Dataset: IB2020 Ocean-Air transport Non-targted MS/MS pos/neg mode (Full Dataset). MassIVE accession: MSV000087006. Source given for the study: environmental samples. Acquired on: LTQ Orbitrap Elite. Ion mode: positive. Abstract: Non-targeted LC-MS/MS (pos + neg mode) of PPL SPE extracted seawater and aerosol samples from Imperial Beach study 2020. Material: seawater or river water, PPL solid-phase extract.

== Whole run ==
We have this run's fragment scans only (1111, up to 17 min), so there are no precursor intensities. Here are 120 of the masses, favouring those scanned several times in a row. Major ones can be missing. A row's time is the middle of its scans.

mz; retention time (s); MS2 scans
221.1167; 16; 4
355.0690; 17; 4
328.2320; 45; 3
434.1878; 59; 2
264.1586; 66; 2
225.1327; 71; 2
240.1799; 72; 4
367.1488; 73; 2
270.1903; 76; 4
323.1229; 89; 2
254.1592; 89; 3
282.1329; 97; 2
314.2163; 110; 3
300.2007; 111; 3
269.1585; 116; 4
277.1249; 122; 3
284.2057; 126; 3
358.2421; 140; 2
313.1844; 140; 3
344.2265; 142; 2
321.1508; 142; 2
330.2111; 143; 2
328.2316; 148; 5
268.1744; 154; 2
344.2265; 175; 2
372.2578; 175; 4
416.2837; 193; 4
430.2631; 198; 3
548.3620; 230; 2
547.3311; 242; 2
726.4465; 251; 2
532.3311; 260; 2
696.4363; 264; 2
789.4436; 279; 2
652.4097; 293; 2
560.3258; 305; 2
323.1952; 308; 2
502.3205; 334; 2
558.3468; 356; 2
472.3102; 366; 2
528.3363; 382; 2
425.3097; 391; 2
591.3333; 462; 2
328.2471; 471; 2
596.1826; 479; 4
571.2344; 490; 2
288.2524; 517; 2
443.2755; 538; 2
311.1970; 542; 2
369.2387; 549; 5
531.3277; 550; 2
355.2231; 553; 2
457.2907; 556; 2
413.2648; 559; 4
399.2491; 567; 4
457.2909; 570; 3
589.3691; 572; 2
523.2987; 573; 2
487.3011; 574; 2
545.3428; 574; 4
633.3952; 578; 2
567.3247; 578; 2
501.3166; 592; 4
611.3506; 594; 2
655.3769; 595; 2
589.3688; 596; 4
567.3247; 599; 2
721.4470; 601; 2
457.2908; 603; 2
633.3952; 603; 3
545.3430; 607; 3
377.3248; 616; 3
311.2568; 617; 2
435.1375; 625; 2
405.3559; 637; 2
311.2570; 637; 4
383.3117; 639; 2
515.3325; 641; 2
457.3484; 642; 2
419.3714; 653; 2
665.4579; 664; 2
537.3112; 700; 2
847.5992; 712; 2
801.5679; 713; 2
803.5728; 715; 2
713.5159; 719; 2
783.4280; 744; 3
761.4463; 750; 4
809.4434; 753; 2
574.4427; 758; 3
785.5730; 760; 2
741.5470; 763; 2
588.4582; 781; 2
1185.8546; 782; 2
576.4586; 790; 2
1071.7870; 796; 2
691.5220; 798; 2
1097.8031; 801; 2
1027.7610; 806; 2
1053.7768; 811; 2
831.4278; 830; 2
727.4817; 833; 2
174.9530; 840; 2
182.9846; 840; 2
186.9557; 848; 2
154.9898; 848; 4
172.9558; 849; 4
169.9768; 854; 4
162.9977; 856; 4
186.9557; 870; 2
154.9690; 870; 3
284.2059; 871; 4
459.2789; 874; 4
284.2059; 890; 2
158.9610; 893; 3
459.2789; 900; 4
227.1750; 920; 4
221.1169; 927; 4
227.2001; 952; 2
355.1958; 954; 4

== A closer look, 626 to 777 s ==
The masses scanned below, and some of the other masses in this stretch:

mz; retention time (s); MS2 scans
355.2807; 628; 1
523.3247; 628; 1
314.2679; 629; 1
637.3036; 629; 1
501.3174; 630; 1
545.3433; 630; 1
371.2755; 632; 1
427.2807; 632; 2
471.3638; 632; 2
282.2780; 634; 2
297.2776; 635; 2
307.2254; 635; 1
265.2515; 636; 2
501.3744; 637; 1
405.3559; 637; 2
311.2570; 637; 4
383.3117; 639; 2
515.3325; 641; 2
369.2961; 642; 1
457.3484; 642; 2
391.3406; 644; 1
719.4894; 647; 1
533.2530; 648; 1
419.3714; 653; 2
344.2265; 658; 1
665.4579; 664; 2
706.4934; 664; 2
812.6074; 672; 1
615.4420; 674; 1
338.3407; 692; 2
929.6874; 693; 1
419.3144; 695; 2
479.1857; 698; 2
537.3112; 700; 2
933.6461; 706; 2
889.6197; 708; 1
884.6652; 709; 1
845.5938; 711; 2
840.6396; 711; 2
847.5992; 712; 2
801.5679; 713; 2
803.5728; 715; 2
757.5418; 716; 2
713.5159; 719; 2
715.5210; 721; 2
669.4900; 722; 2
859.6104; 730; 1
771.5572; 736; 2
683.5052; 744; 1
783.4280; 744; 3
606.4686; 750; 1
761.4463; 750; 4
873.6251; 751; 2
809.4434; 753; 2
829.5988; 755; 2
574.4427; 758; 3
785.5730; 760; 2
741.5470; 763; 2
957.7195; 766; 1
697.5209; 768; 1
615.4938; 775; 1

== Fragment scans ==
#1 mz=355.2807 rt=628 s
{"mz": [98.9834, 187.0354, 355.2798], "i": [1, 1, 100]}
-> Tentative composition C19H40NaO4+. Another ion of the same compound would help confirm this.

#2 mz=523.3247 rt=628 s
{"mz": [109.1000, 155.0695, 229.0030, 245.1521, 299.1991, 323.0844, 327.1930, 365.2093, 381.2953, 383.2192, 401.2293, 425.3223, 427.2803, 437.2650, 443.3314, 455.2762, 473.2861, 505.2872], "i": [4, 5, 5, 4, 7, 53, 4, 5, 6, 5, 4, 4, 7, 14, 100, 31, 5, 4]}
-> Tentative composition C29H47O8+. A better scan would help confirm this.

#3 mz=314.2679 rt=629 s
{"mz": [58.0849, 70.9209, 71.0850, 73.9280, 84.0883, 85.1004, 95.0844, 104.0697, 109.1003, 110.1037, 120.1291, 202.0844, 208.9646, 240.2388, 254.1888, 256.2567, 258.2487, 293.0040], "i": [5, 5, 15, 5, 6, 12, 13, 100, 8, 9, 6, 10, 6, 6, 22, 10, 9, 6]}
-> Tentative formulas, best first: C18H36NO3+ 0.71. The first would be C18H35NO3 as [M+H]+. If C18H36NO3+: assigned product ions: 109.1003 C8H13+, 104.0697 C4H10NO2+, 95.0844 C7H11+, 85.1004 C6H13+, 71.0850 C5H11+. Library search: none.

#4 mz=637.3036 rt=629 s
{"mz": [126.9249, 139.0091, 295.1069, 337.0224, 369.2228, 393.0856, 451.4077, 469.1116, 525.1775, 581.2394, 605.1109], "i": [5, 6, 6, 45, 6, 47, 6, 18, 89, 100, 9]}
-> Tentatively CC(C)(C)c1ccc(OP2(=O)OCC3(CO2)COP(=O)(Oc2ccc(C(C)(C)C)cc2C(C)(C)C)OC3)c(C(C)(C)C)c1 (C33H50O8P2, [M+H]+). A better scan would help confirm this. Confidence 0.60.
Chance of each structure for C33H50O8P2 [M+H]+:
  CC(C)(C)c1ccc(OP2(=O)OCC3(CO2)COP(=O)(Oc2ccc(C(C)(C)C)cc2C(C)(C)C)OC3)c(C(C)(C)C)c1 (0.60)
  other (0.40)
Peak assignments:
  m/z 295.1069 C15H20O4P+
  m/z 525.1775 C25H35O8P2+ (loss of C8H16)
  m/z 581.2394 C29H43O8P2+ (loss of C4H8)

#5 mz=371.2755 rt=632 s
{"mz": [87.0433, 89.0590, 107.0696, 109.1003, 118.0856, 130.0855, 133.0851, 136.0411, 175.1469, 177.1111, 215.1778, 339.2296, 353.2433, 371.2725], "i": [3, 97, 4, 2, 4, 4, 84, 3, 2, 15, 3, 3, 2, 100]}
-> C19H40NaO5+; most likely C19H40O5 as [M+Na]+. No structure assigned. Confidence 0.86.
Chance of each structure for C19H40O5 [M+Na]+:
  3-(2-hydroxy-3-tridecoxypropoxy)propane-1,2-diol, CCCCCCCCCCCCCOCC(O)COCC(O)CO (0.09)
  2-[2-[2-(2-undecoxyethoxy)ethoxy]ethoxy]ethanol, CCCCCCCCCCCOCCOCCOCCOCCO (0.03)
  other (0.88)
Peak assignments:
  m/z 107.0696 C4H11O3+
  m/z 371.2725 C19H40NaO5+ (precursor)

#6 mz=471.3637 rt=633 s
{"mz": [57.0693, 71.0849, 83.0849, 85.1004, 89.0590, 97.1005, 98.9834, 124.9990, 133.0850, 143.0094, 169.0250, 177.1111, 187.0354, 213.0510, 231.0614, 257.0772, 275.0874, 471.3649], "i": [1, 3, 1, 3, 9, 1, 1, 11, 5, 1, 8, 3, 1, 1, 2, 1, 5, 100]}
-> Tentative composition C25H52NaO6+. Another ion of the same compound would help confirm this.

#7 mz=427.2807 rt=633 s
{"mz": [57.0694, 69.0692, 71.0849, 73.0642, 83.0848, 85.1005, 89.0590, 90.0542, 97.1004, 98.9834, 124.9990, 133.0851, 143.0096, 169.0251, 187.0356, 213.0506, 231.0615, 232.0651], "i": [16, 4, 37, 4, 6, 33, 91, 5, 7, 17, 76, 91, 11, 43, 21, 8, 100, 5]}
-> Tentatively 2-[2-(2-tetradecoxyethoxy)ethoxy]ethyl dihydrogen phosphate, CCCCCCCCCCCCCCOCCOCCOCCOP(=O)(O)O or a related isomer (C20H43O7P, [M+H]+). Confidence 0.64.
Peak assignments:
  m/z 57.0694 C4H9+
  m/z 69.0692 C5H9+
  m/z 71.0849 C5H11+
  m/z 73.0642 C4H9O+
  m/z 83.0848 C6H11+
  m/z 85.1005 C6H13+
  m/z 89.0590 C4H9O2+
  m/z 97.1004 C7H13+
  m/z 98.9834 H4O4P+
  m/z 124.9990 C2H6O4P+
  m/z 133.0851 C6H13O3+
  m/z 143.0096 C2H8O5P+
  m/z 169.0251 C4H10O5P+
  m/z 187.0356 C4H12O6P+
  m/z 213.0506 C6H14O6P+
  m/z 231.0615 C6H16O7P+ (loss of C14H28)

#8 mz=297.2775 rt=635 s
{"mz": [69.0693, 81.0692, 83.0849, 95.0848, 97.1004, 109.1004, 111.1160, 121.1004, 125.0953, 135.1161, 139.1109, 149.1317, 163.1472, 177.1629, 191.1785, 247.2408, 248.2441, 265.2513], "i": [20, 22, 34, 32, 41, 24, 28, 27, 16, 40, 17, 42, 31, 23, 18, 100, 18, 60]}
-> C19H37O2+; most likely C19H36O2 as [M+H]+. No structure assigned. Confidence 0.83.
Peak assignments:
  m/z 69.0693 C5H9+
  m/z 81.0692 C6H9+
  m/z 83.0849 C6H11+
  m/z 95.0848 C7H11+
  m/z 97.1004 C7H13+
  m/z 109.1004 C8H13+ (loss of C11H24O2)
  m/z 111.1160 C8H15+ (loss of C11H22O2)
  m/z 121.1004 C9H13+
  m/z 125.0953 C8H13O+ (loss of C11H24O)
  m/z 135.1161 C10H15+
  m/z 139.1109 C9H15O+ (loss of C10H22O)
  m/z 149.1317 C11H17+
  m/z 163.1472 C12H19+
  m/z 247.2408 C18H31+
  m/z 265.2513 C18H33O+ (loss of CH4O)

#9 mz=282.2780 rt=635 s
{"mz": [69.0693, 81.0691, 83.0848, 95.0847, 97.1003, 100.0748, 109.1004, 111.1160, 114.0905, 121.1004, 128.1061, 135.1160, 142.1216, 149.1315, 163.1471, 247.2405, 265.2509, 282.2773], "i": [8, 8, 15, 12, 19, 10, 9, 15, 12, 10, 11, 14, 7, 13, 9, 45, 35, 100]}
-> A weak lead: FA 18:1 amide, C18H35NO, [M+H]+. Confidence 0.51.
Peak assignments:
  m/z 69.0693 C5H9+
  m/z 81.0691 C6H9+
  m/z 83.0848 C6H11+ (loss of C12H25NO)
  m/z 95.0847 C7H11+ (loss of C11H25NO)
  m/z 97.1003 C7H13+ (loss of C11H23NO)
  m/z 100.0748 C5H10NO+ (loss of C13H26)
  m/z 109.1004 C8H13+ (loss of C10H23NO)
  m/z 111.1160 C8H15+ (loss of C10H21NO)
  m/z 114.0905 C6H12NO+ (loss of C12H24)
  m/z 121.1004 C9H13+
  m/z 128.1061 C7H14NO+ (loss of C11H22)
  m/z 135.1160 C10H15+
  m/z 142.1216 C8H16NO+ (loss of C10H20)
  m/z 149.1315 C11H17+
  m/z 247.2405 C18H31+ (loss of H2O + NH3)
  m/z 265.2509 C18H33O+ (loss of NH3)
  m/z 282.2773 C18H36NO+ (precursor)

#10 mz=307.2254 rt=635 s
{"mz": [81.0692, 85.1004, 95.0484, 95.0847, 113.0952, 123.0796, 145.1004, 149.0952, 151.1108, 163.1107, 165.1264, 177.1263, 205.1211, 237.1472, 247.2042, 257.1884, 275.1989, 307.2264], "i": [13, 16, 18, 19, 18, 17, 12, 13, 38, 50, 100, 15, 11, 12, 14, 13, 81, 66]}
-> Composition C19H31O3+; not identified further. Confidence 1.00.
Peak assignments:
  m/z 81.0692 C6H9+
  m/z 85.1004 C6H13+
  m/z 95.0484 C6H7O+
  m/z 95.0847 C7H11+
  m/z 113.0952 C7H13O+ (loss of C12H18O2)
  m/z 123.0796 C8H11O+ (loss of C11H20O2)
  m/z 145.1004 C11H13+ (loss of C8H18O3)
  m/z 149.0952 C10H13O+ (loss of C9H18O2)
  m/z 151.1108 C10H15O+ (loss of C9H16O2)
  m/z 163.1107 C11H15O+ (loss of C8H16O2)
  m/z 165.1264 C11H17O+ (loss of C8H14O2)
  m/z 177.1263 C12H17O+ (loss of C7H14O2)
  m/z 205.1211 C13H17O2+ (loss of C6H14O)
  m/z 237.1472 C14H21O3+ (loss of C5H10)
  m/z 247.2042 C17H27O+ (loss of C2H4O2)
  m/z 257.1884 C18H25O+
  m/z 275.1989 C18H27O2+ (loss of CH4O)
  m/z 307.2264 C19H31O3+ (precursor)

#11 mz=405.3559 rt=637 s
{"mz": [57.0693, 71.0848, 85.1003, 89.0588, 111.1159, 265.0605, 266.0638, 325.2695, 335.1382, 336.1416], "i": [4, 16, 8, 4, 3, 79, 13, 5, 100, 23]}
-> Tentative composition C23H49O5+. A better scan would help confirm this. Much of the strong signal is not assigned to this ion.

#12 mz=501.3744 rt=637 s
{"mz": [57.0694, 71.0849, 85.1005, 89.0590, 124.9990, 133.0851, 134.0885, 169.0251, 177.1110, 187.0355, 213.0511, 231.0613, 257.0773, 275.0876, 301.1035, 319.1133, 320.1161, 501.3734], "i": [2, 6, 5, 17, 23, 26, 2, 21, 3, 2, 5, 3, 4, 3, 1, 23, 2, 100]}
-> Tentatively 3,6,9,12,15,18-Hexaoxadotriacontan-1-ol, CCCCCCCCCCCCCCOCCOCCOCCOCCOCCOCCO or a related isomer (C26H54O7, [M+Na]+). Confidence 0.60. Class: Organooxygen compounds. Another ion of the same compound would help confirm this.
Peak assignments:
  m/z 57.0694 C4H9+
  m/z 71.0849 C5H11+
  m/z 85.1005 C6H13+
  m/z 501.3734 C26H54NaO7+ (precursor)

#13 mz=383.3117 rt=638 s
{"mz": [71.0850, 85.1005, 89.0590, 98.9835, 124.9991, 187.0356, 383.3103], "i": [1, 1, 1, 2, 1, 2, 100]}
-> Composition C21H44NaO4+; not identified further. Another ion of the same compound would help confirm this.

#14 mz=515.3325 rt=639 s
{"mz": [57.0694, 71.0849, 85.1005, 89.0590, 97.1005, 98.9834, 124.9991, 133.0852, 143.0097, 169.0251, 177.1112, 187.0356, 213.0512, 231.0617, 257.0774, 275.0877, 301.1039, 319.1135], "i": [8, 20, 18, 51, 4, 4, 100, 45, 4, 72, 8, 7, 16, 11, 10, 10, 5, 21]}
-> C24H52O9P+; most likely C24H51O9P as [M+H]+. No structure assigned. Confidence 0.98. Class: Organic phosphoric acids and derivatives.
Chance of each structure for C24H51O9P [M+H]+:
  CCCCCCCCCCCCCCOCCOCCOCCOCCOCCOP(=O)(O)O (in silico) (0.22)
  other (0.78)
Peak assignments:
  m/z 57.0694 C4H9+
  m/z 71.0849 C5H11+
  m/z 85.1005 C6H13+
  m/z 89.0590 C4H9O2+
  m/z 97.1005 C7H13+
  m/z 98.9834 H4O4P+
  m/z 124.9991 C2H6O4P+
  m/z 133.0852 C6H13O3+
  m/z 169.0251 C4H10O5P+
  m/z 177.1112 C8H17O4+
  m/z 187.0356 C4H12O6P+
  m/z 213.0512 C6H14O6P+
  m/z 231.0617 C6H16O7P+
  m/z 257.0774 C8H18O7P+
  m/z 275.0877 C8H20O8P+
  m/z 319.1135 C10H24O9P+ (loss of C14H28)

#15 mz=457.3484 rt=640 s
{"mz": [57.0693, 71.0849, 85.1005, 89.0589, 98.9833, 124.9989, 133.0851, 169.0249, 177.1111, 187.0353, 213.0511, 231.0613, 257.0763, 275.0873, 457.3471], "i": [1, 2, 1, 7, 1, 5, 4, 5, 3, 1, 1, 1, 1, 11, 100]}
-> Tentative composition C24H50NaO6+.

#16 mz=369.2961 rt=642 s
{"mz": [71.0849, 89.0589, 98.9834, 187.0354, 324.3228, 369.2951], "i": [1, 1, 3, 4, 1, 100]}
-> Composition C20H42NaO4+; not identified further. Another ion of the same compound would help confirm this.

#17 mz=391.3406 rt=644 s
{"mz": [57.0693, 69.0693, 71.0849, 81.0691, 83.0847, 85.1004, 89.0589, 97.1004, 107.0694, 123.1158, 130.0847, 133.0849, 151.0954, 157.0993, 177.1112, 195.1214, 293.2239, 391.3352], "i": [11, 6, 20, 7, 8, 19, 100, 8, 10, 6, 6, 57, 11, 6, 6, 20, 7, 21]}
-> Tentatively 2-[2-[2-(2-tetradecoxyethoxy)ethoxy]ethoxy]ethanol, CCCCCCCCCCCCCCOCCOCCOCCOCCO or a related isomer (C22H46O5, [M+H]+). Confidence 0.61. Class: Organooxygen compounds.
Peak assignments:
  m/z 57.0693 C4H9+
  m/z 69.0693 C5H9+
  m/z 71.0849 C5H11+
  m/z 81.0691 C6H9+
  m/z 83.0847 C6H11+
  m/z 85.1004 C6H13+
  m/z 97.1004 C7H13+
  m/z 107.0694 C4H11O3+
  m/z 123.1158 C9H15+
  m/z 151.0954 C6H15O4+
  m/z 195.1214 C8H19O5+ (loss of C14H28)
  m/z 391.3352 C22H47O5+ (precursor)

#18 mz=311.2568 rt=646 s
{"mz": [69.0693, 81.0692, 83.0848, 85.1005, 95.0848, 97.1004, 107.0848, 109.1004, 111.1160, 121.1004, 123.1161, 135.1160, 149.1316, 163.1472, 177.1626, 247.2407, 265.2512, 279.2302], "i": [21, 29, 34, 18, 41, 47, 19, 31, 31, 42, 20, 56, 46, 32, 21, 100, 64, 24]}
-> Composition C19H35O3+; not identified further. Confidence 1.00.
Peak assignments:
  m/z 69.0693 C5H9+
  m/z 81.0692 C6H9+
  m/z 83.0848 C6H11+
  m/z 85.1005 C6H13+
  m/z 95.0848 C7H11+
  m/z 97.1004 C7H13+
  m/z 107.0848 C8H11+
  m/z 109.1004 C8H13+
  m/z 111.1160 C8H15+
  m/z 121.1004 C9H13+ (loss of C10H22O3)
  m/z 123.1161 C9H15+ (loss of C10H20O3)
  m/z 135.1160 C10H15+ (loss of C9H20O3)
  m/z 149.1316 C11H17+ (loss of C8H18O3)
  m/z 163.1472 C12H19+ (loss of C7H16O3)
  m/z 177.1626 C13H21+ (loss of C6H14O3)
  m/z 247.2407 C18H31+ (loss of CH2O2 + H2O)
  m/z 265.2512 C18H33O+ (loss of CH2O2)
  m/z 279.2302 C18H31O2+ (loss of CH4O)

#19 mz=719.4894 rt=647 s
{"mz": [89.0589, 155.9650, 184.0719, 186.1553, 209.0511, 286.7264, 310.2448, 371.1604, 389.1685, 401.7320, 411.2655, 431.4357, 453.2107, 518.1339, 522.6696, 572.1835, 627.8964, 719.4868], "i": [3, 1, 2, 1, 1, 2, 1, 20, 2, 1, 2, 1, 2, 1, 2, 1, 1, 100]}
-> Composition C36H72NaO12+; not identified further. Another ion of the same compound would help confirm this.

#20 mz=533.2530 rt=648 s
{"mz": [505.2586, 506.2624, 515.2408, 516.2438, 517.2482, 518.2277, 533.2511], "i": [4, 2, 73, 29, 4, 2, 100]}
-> Tentative composition C33H33N4O3+. Confidence 0.60.
Peak assignments:
  m/z 515.2408 C33H31N4O2+ (loss of H2O)
  m/z 533.2511 C33H33N4O3+ (precursor)

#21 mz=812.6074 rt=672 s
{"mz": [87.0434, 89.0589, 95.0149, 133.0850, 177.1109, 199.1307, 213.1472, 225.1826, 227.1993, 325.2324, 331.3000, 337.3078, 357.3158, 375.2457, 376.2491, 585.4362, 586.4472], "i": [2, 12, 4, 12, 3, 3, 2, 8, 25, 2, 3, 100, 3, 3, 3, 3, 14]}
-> Tentatively CCCCCCCCCCCC(=O)OCCOCCOCCOCCOCCOCCOCCOCCOCCOCCOC(=O)CCCCCCCCC or a related isomer (C42H82O13, [M+NH4]+). A better scan would help confirm this. Confidence 0.54.
Peak assignments:
  m/z 89.0589 C4H9O2+
  m/z 133.0850 C6H13O3+
  m/z 225.1826 C14H25O2+
  m/z 227.1993 C14H27O2+
  m/z 337.3078 C22H41O2+

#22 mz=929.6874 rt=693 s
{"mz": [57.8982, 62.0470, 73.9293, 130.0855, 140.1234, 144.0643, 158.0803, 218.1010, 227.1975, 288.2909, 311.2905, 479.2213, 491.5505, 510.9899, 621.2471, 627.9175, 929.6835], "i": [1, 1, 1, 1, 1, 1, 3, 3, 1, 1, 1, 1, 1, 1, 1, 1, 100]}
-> Fragments with one fitting formula: 158.0803 C7H12NO3+, 144.0643 C6H10NO3+, 130.0855 C6H12NO2+. No confident formula. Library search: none.

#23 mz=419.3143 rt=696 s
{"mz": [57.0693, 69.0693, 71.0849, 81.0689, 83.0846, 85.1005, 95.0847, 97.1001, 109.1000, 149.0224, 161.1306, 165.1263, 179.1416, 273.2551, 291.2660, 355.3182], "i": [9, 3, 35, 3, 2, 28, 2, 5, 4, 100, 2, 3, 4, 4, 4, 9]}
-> The ion is best explained as C26H43O4+.
Peak assignments:
  m/z 57.0693 C4H9+
  m/z 71.0849 C5H11+
  m/z 85.1005 C6H13+
  m/z 97.1001 C7H13+
  m/z 109.1000 C8H13+
  m/z 149.0224 C8H5O3+
  m/z 291.2660 C20H35O+ (loss of C6H8O3)

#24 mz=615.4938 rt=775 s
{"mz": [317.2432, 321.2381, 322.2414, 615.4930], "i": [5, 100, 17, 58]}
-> Tentative composition C37H68NaO5+. Confidence 0.57.
Peak assignments:
  m/z 317.2432 C19H34NaO2+
  m/z 321.2381 C18H34NaO3+
  m/z 615.4930 C37H68NaO5+ (precursor)

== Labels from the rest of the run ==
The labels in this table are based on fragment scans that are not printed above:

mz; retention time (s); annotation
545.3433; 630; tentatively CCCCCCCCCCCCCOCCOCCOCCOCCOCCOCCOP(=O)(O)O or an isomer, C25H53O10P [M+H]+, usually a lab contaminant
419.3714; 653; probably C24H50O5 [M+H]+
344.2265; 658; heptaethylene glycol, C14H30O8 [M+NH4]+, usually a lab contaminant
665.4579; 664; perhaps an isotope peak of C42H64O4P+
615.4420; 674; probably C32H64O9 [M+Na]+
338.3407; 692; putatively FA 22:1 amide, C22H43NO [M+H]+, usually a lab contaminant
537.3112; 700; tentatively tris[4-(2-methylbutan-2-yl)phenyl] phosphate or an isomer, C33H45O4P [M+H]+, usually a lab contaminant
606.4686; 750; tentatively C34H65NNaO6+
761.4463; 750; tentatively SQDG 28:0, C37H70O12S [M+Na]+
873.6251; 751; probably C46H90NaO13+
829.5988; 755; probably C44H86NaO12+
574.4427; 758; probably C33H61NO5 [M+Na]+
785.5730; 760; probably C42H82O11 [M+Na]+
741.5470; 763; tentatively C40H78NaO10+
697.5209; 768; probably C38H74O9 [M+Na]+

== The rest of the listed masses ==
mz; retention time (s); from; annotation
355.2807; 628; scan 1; tentatively C19H40NaO4+
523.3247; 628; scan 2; tentatively C29H47O8+
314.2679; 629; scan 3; unassigned
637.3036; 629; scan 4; tentatively CC(C)(C)c1ccc(OP2(=O)OCC3(CO2)COP(=O)(Oc2ccc(C(C)(C)C)cc2C(C)(C)C)OC3)c(C(C)(C)C)c1, C33H50O8P2 [M+H]+, usually a lab contaminant
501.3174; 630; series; likely an ethoxylated polymer, in a series 44.026 Da apart in neutral mass
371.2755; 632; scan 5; probably C19H40O5 [M+Na]+
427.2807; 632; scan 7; tentatively 2-[2-(2-tetradecoxyethoxy)ethoxy]ethyl dihydrogen phosphate or an isomer, C20H43O7P [M+H]+, usually a lab contaminant
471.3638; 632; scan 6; tentatively C25H52NaO6+
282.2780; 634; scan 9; tentatively FA 18:1 amide, C18H35NO [M+H]+, usually a lab contaminant
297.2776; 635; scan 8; probably C19H36O2 [M+H]+
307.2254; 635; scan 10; C19H31O3+
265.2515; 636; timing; probably [M+H-NH3]+ of the molecule that gives 282.2780 (tentatively FA 18:1 amide), usually a lab contaminant
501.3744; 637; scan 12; tentatively 3,6,9,12,15,18-Hexaoxadotriacontan-1-ol or an isomer, C26H54O7 [M+Na]+, usually a lab contaminant
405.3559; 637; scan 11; tentatively C23H49O5+ (the spectrum may be mixed)
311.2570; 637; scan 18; C19H35O3+
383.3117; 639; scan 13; probably C21H44NaO4+
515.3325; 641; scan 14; probably C24H51O9P [M+H]+
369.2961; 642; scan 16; probably C20H42NaO4+
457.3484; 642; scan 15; tentatively C24H50NaO6+
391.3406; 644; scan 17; tentatively 2-[2-[2-(2-tetradecoxyethoxy)ethoxy]ethoxy]ethanol or an isomer, C22H46O5 [M+H]+, usually a lab contaminant
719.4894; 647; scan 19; probably C36H72NaO12+
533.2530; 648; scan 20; tentatively C33H33N4O3+
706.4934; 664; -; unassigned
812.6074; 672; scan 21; tentatively CCCCCCCCCCCC(=O)OCCOCCOCCOCCOCCOCCOCCOCCOCCOCCOC(=O)CCCCCCCCC or an isomer, C42H82O13 [M+NH4]+, usually a lab contaminant
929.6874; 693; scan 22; unassigned
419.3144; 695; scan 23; C26H43O4+
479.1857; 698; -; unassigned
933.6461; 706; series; likely an ethoxylated polymer, in a series 44.026 Da apart in neutral mass
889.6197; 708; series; likely an ethoxylated polymer, in a series 44.026 Da apart in neutral mass
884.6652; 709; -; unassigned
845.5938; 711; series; likely an ethoxylated polymer, in a series 44.026 Da apart in neutral mass
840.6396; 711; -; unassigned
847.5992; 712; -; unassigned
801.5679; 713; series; likely an ethoxylated polymer, in a series 44.026 Da apart in neutral mass
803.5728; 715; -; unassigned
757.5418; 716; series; likely an ethoxylated polymer, in a series 44.026 Da apart in neutral mass
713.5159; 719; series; likely an ethoxylated polymer, in a series 44.026 Da apart in neutral mass
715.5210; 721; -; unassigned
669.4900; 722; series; likely an ethoxylated polymer, in a series 44.026 Da apart in neutral mass
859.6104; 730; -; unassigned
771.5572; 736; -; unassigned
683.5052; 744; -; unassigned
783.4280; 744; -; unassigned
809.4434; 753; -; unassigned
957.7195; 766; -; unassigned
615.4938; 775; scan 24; tentatively C37H68NaO5+

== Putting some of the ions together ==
- At 634 s, 2 masses probably come from one molecule, tentatively FA 18:1 amide (C18H35NO), usually a lab contaminant: 282.2780 [M+H]+ and 265.2515 [M+H-NH3]+.